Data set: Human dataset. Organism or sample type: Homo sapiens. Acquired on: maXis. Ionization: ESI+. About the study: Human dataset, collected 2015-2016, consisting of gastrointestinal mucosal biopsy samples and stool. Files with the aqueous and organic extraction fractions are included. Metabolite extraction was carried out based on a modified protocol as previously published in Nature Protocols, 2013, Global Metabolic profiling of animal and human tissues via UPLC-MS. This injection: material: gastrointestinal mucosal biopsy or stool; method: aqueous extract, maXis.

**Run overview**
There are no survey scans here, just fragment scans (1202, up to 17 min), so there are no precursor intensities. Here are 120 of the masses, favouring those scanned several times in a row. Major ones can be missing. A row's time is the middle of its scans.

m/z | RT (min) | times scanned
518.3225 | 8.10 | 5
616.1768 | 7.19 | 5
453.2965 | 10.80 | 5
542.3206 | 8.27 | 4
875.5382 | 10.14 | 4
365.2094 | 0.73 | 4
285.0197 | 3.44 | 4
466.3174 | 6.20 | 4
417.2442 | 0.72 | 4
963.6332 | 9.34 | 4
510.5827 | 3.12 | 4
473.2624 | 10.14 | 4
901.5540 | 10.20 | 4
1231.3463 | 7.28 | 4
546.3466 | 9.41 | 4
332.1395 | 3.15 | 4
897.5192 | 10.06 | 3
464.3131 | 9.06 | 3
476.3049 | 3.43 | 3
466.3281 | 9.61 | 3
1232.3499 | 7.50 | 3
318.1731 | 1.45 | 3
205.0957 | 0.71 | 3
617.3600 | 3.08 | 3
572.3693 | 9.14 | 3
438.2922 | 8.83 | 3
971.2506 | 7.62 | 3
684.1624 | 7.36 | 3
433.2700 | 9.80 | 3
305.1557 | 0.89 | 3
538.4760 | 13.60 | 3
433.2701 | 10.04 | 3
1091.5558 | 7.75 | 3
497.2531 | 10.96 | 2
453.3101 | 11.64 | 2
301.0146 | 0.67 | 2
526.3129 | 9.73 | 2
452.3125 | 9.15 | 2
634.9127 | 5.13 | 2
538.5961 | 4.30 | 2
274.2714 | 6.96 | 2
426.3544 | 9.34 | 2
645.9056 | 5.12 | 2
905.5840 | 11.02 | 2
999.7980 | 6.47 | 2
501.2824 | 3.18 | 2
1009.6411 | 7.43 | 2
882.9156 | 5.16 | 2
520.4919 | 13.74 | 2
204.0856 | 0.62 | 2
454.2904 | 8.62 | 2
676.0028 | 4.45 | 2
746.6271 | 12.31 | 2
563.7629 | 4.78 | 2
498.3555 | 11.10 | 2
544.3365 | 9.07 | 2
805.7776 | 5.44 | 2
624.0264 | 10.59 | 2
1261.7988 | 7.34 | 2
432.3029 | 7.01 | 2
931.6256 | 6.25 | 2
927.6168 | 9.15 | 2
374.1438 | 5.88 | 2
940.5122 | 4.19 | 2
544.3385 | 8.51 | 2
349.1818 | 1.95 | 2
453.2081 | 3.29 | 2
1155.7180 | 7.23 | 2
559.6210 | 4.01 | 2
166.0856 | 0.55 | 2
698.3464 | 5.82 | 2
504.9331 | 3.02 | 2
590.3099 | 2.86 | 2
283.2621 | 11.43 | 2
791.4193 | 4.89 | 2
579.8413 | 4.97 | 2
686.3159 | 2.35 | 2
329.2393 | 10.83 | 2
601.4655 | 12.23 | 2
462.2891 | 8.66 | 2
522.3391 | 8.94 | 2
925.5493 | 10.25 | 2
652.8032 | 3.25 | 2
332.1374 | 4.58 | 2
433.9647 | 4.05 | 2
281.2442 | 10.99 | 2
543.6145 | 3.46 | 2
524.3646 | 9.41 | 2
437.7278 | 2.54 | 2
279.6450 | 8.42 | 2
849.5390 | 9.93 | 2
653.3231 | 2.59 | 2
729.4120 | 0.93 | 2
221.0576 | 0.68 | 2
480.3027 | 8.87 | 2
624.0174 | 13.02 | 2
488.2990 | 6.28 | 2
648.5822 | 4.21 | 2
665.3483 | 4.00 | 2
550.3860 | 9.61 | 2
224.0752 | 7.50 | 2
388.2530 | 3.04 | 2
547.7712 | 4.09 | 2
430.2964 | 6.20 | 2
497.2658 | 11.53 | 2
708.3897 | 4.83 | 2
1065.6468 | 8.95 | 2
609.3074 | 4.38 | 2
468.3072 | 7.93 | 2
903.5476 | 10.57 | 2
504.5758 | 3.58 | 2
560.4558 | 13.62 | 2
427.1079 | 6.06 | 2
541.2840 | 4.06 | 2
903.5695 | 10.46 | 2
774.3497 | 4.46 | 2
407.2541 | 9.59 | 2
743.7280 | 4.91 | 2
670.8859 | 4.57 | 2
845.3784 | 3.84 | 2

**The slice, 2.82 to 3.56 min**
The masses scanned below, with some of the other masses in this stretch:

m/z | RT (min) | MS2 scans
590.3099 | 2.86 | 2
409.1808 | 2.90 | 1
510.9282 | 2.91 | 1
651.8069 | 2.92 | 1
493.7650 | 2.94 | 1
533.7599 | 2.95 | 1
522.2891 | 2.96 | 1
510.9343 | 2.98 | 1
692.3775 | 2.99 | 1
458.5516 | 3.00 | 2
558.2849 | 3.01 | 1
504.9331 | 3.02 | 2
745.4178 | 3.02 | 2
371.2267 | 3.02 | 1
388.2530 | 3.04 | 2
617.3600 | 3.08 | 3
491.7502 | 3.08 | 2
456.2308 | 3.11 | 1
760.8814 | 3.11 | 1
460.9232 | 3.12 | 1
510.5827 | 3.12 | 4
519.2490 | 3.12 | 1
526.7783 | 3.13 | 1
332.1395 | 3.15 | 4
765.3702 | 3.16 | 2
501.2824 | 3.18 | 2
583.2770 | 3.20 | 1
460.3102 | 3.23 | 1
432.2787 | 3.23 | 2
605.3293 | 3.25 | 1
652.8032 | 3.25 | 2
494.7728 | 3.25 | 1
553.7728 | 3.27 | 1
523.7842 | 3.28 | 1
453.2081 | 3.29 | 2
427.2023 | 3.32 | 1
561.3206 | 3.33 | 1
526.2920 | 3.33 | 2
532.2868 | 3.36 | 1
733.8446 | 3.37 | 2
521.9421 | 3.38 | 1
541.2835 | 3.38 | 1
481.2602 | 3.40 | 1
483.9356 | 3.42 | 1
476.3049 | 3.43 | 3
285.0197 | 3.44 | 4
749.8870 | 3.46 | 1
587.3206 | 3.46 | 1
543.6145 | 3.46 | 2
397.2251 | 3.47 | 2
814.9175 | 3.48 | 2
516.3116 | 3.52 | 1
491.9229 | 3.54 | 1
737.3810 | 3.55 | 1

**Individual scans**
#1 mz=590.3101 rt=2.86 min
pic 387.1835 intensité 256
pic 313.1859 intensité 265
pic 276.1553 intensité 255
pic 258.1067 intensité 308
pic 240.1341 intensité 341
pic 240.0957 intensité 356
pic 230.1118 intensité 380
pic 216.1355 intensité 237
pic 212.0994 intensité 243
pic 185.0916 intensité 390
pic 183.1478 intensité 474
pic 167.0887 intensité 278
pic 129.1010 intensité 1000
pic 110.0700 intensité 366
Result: Unknown.

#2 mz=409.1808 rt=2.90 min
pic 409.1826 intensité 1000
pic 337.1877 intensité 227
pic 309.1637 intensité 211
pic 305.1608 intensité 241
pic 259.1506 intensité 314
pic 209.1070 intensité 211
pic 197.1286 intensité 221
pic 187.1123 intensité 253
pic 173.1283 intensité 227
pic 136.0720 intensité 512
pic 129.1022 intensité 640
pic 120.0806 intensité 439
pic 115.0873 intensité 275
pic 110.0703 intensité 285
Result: No confident match or formula.

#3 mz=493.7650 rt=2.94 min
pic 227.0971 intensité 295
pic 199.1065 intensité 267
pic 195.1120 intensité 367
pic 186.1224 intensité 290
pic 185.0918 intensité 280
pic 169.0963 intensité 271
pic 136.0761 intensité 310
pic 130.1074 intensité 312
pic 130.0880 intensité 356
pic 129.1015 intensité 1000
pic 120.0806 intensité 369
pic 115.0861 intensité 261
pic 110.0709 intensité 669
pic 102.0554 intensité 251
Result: Fragments with one fitting formula: 136.0761 C8H10NO+, 115.0861 C5H11N2O+, 102.0554 C4H8NO2+.

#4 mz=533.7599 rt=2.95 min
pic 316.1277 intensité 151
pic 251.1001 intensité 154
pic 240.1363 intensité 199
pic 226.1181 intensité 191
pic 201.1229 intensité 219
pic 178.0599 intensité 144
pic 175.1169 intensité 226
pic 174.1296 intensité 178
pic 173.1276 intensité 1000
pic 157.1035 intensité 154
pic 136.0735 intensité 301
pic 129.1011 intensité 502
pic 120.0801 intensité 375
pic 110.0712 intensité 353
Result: Unassigned.

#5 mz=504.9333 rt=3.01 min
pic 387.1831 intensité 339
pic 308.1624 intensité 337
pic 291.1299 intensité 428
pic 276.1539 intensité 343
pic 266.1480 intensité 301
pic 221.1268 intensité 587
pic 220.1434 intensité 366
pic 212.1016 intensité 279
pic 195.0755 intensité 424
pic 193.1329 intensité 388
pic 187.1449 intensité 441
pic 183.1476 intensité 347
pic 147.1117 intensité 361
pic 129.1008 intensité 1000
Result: Unknown.

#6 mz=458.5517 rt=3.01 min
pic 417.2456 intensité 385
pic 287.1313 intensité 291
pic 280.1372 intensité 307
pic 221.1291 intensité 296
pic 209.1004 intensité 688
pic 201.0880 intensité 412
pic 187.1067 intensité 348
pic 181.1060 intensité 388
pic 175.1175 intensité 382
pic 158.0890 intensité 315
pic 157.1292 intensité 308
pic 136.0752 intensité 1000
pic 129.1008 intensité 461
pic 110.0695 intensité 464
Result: Not annotated.

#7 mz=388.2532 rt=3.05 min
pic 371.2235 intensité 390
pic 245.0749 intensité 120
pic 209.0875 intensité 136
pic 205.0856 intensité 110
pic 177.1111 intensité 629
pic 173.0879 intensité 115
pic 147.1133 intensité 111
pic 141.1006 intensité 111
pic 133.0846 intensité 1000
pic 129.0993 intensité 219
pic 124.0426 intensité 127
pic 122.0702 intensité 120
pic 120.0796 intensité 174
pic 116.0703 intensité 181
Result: [M+NH4]+ of C16H34O9, probably Octaethylene glycol, OCCOCCOCCOCCOCCOCCOCCOCCO.
Ranked candidates for C16H34O9 [M+NH4]+: Octaethylene glycol, OCCOCCOCCOCCOCCOCCOCCOCCO, p=81%; not listed, p=19%
Peak formulas, by exact mass: 133.0846 C6H13O3+ from *CCOCCOCCO; 177.1111 C8H17O4+ from *CCOCCOCCOCCO; 205.0856 C12H13O3+; 371.2235 C16H35O9+ (loss of NH3)

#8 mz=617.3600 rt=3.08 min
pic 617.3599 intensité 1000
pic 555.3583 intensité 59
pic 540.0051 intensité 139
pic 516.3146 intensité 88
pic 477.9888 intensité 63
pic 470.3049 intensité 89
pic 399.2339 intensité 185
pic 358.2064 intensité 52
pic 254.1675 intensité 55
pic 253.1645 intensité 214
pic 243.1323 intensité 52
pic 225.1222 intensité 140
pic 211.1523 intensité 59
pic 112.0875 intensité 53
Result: Ion formula probably C26H49N8O9+.
Peak formulas, by exact mass: 225.1222 C11H17N2O3+; 555.3583 C25H47N8O6+ (loss of CH2O3); 617.3599 C26H49N8O9+ precursor

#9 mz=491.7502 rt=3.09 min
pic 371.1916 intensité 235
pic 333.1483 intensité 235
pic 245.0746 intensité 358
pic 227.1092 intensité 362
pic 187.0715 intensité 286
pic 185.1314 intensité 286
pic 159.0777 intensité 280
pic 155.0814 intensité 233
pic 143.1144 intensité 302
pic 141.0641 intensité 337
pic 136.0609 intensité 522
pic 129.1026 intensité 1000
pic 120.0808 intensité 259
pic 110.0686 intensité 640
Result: No annotation.

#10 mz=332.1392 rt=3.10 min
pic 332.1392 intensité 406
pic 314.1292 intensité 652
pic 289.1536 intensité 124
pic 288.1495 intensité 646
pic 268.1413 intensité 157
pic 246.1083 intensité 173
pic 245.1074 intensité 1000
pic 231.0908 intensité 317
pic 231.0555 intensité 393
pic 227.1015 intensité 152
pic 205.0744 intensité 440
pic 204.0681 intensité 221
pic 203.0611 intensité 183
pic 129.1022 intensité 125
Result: Ion C17H19FN3O3+, likely [M+H]+ of C17H18FN3O3; structure open. Class: Quinolines and derivatives.
Peak formulas, by exact mass: 203.0611 C11H8FN2O+; 231.0555 C12H8FN2O2+; 268.1413 C16H18N3O+ (loss of CHFO2); 288.1495 C16H19FN3O+ (loss of CO2); 314.1292 C17H17FN3O2+ (loss of H2O); 332.1392 C17H19FN3O3+ precursor

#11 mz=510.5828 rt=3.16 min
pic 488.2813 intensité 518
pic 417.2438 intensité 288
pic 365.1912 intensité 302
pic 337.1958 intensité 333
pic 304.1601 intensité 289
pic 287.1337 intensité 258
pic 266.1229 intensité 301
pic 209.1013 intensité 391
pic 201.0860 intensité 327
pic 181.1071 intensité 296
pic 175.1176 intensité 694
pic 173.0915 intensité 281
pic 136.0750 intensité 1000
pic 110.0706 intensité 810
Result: No annotation.

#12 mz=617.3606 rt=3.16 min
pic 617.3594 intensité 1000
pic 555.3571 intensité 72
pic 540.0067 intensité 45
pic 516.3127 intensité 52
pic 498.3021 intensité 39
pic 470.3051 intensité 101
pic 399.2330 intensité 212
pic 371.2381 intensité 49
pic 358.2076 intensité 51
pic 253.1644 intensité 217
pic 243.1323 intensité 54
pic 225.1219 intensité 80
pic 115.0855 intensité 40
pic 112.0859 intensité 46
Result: Ion formula probably C26H49N8O9+.
Peak formulas, by exact mass: 112.0859 C5H10N3+; 115.0855 C5H11N2O+; 225.1219 C11H17N2O3+; 498.3021 C22H40N7O6+; 516.3127 C22H42N7O7+; 555.3571 C25H47N8O6+ (loss of CH2O3); 617.3594 C26H49N8O9+ precursor

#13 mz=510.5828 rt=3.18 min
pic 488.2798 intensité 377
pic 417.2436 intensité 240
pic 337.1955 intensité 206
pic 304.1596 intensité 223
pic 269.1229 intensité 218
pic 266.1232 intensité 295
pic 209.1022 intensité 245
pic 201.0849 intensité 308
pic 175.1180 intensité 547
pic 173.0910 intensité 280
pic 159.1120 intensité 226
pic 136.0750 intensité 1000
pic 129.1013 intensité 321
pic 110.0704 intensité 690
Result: Unknown.

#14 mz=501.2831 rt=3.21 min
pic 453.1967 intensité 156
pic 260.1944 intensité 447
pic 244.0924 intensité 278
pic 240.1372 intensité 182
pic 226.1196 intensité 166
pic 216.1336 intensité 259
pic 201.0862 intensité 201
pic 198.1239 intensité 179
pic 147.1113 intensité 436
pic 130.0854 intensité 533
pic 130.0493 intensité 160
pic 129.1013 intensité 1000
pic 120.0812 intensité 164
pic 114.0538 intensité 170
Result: Fragments with one fitting formula: 147.1113 C6H15N2O2+, 130.0493 C5H8NO3+.

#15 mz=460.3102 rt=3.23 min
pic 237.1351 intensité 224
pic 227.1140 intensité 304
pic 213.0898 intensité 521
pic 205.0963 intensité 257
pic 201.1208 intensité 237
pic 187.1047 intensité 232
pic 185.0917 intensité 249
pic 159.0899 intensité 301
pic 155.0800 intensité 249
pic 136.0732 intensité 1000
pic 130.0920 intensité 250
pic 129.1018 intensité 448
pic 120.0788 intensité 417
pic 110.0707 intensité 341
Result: Unassigned.

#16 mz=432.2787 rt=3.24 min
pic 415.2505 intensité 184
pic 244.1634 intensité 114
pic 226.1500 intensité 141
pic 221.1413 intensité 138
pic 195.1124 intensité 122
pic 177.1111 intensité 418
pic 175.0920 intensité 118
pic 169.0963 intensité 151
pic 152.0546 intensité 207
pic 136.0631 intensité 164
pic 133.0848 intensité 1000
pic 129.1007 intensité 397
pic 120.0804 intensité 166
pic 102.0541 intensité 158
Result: The ion is C18H42NO10+. A better scan would help confirm this.
Peak formulas, by exact mass: 102.0541 C4H8NO2+; 133.0848 C6H13O3+; 152.0546 C4H10NO5+; 177.1111 C8H17O4+; 415.2505 C18H39O10+ (loss of NH3)

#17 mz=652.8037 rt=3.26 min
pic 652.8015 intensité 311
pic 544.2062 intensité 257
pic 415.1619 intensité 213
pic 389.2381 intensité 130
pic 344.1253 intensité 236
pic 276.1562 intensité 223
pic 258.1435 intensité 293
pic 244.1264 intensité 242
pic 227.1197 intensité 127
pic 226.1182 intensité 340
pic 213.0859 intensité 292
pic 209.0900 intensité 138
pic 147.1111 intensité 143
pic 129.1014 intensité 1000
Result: Fragments with one fitting formula: 147.1111 C6H15N2O2+.

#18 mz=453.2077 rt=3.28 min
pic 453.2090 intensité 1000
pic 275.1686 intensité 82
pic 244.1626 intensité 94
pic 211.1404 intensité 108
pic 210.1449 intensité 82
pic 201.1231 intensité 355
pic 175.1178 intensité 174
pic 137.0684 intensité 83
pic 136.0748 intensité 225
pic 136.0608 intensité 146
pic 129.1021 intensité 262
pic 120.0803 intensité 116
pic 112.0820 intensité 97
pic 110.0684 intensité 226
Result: No annotation.

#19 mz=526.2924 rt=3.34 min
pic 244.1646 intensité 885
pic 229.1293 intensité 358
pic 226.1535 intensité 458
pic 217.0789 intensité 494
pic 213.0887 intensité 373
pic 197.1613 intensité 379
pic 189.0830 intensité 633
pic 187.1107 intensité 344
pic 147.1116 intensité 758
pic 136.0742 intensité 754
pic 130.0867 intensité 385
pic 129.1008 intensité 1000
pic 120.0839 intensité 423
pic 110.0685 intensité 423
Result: Fragments with one fitting formula: 130.0867 C6H12NO2+.

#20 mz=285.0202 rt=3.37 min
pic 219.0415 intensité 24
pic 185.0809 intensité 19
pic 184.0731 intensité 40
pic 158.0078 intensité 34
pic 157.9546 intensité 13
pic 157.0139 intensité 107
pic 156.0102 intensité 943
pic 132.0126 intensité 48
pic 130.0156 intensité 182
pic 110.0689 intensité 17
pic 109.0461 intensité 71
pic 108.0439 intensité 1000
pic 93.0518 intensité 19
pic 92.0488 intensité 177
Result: [M+H]+ of C10H9ClN4O2S, probably Sulfachloropyridazine, Nc1ccc(S(=O)(=O)Nc2ccc(Cl)nn2)cc1. Class: Benzene and substituted derivatives.
Ranked candidates for C10H9ClN4O2S [M+H]+: Sulfachloropyridazine, Nc1ccc(S(=O)(=O)Nc2ccc(Cl)nn2)cc1, p=77%; Sulfaclozine, Nc1ccc(S(=O)(=O)Nc2cncc(Cl)n2)cc1, p=4%; not listed, p=19%
Peak formulas, by exact mass: 92.0488 C6H6N+ from *c1ccc(N)cc1; 108.0439 C6H6NO+; 130.0156 C4H5ClN3+ from *Nc1ccc(Cl)nn1; 156.0102 C6H6NO2S+ from *S(=O)(=O)c1ccc(N)cc1

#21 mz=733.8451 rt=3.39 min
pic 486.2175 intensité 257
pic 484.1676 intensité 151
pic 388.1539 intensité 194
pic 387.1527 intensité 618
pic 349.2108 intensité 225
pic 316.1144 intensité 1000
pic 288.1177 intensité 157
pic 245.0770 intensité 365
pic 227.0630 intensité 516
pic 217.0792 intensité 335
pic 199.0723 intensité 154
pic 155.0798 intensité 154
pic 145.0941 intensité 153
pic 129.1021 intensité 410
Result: No annotation.

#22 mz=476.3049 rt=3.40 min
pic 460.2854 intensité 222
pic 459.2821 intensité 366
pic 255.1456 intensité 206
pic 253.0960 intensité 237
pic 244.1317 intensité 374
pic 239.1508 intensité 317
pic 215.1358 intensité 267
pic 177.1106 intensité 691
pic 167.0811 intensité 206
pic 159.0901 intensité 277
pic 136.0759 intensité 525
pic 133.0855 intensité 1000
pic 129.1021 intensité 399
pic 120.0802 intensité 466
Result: Ion formula probably C20H46NO11+. A better scan would help confirm this.

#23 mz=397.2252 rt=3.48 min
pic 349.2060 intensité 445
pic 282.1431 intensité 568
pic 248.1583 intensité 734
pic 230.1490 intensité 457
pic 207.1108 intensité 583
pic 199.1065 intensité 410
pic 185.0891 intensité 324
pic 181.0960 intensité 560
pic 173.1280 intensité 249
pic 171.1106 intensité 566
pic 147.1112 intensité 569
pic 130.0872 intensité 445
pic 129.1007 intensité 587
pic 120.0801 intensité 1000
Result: Fragments with one fitting formula: 147.1112 C6H15N2O2+.

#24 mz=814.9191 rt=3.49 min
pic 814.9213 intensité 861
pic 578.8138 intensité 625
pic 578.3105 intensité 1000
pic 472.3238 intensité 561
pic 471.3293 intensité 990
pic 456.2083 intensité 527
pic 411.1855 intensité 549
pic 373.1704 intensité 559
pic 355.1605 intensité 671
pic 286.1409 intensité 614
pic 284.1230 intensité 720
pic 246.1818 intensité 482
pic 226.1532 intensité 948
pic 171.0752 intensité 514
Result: Not annotated.

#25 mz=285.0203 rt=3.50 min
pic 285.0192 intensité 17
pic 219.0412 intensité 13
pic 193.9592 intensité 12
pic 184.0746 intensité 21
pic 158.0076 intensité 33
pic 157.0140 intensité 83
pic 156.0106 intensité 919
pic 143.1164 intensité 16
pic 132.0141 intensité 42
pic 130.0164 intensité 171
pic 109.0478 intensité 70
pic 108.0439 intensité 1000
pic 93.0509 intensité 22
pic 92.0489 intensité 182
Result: [M+H]+ of C10H9ClN4O2S, probably Sulfachloropyridazine, Nc1ccc(S(=O)(=O)Nc2ccc(Cl)nn2)cc1. Class: Benzene and substituted derivatives.
Ranked candidates for C10H9ClN4O2S [M+H]+: Sulfachloropyridazine, Nc1ccc(S(=O)(=O)Nc2ccc(Cl)nn2)cc1, p=78%; Sulfaclozine, Nc1ccc(S(=O)(=O)Nc2cncc(Cl)n2)cc1, p=4%; not listed, p=18%
Peak formulas, by exact mass: 92.0489 C6H6N+ from *c1ccc(N)cc1; 108.0439 C6H6NO+; 130.0164 C4H5ClN3+ from *Nc1ccc(Cl)nn1; 156.0106 C6H6NO2S+ from *S(=O)(=O)c1ccc(N)cc1; 285.0192 C10H10ClN4O2S+ precursor

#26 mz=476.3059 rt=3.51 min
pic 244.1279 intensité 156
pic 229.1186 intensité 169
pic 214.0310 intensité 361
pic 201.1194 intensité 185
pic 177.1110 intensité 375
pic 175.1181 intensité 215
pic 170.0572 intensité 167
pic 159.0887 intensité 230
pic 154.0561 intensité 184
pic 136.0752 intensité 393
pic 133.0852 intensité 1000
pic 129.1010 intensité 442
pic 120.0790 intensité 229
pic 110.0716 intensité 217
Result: Ion formula probably C20H46NO11+.
Peak formulas, by exact mass: 133.0852 C6H13O3+; 177.1110 C8H17O4+

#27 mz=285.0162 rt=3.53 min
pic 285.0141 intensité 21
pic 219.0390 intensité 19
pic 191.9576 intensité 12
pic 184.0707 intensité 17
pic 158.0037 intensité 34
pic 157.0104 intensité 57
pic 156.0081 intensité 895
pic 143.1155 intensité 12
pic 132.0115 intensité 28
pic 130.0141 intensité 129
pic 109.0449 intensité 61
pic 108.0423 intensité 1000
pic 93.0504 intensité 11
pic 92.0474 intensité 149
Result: Tentative formulas, best first: C10H9N2O6S+ 0.54. The first would be C10H8N2O6S as [M+H]+.

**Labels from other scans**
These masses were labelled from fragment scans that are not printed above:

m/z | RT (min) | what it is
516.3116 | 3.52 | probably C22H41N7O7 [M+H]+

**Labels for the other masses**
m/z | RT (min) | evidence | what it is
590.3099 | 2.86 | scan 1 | unassigned
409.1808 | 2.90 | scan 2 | unassigned
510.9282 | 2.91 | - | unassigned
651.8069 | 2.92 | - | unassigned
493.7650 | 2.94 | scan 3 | unassigned
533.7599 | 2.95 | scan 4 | unassigned
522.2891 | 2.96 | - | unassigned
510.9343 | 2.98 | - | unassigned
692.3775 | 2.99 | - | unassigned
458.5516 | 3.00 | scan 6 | unassigned
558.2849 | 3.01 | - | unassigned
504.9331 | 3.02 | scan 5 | unassigned
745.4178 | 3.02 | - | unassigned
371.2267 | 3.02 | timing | probably [M+H]+ of the molecule that gives 388.2530 (likely Octaethylene glycol), usually a lab contaminant
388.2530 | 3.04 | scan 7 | likely Octaethylene glycol, C16H34O9 [M+NH4]+, usually a lab contaminant
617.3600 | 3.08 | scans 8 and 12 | tentatively C26H49N8O9+
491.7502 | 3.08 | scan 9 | unassigned
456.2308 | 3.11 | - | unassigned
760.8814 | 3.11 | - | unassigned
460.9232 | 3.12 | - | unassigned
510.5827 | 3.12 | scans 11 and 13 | unassigned
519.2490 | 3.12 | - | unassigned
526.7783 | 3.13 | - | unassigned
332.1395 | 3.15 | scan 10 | probably C17H18FN3O3 [M+H]+
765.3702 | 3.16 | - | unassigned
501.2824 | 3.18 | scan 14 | unassigned
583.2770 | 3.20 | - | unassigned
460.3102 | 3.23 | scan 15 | unassigned
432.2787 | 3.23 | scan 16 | probably C18H42NO10+, in a PEG-type series, so probably a contaminant
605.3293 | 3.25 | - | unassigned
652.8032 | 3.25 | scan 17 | unassigned
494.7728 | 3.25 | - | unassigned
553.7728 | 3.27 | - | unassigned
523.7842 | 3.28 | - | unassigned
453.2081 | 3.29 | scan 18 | unassigned
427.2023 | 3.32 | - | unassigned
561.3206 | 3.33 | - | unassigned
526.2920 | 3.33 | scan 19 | unassigned
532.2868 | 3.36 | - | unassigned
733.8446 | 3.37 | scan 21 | unassigned
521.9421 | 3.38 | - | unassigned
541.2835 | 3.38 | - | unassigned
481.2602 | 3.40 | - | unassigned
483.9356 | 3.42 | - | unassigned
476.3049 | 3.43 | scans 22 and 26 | tentatively C20H46NO11+, in a PEG-type series, so probably a contaminant
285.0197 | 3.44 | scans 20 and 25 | likely Sulfachloropyridazine, C10H9ClN4O2S [M+H]+, often an added standard
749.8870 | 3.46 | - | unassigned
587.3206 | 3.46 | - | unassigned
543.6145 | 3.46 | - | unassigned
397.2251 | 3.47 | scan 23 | unassigned
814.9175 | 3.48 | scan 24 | unassigned
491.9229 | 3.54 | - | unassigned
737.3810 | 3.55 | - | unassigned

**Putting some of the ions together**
- At 3.04 min, 2 masses probably come from one molecule, likely Octaethylene glycol (C16H34O9), usually a lab contaminant: 388.2530 [M+NH4]+ and 371.2267 [M+H]+.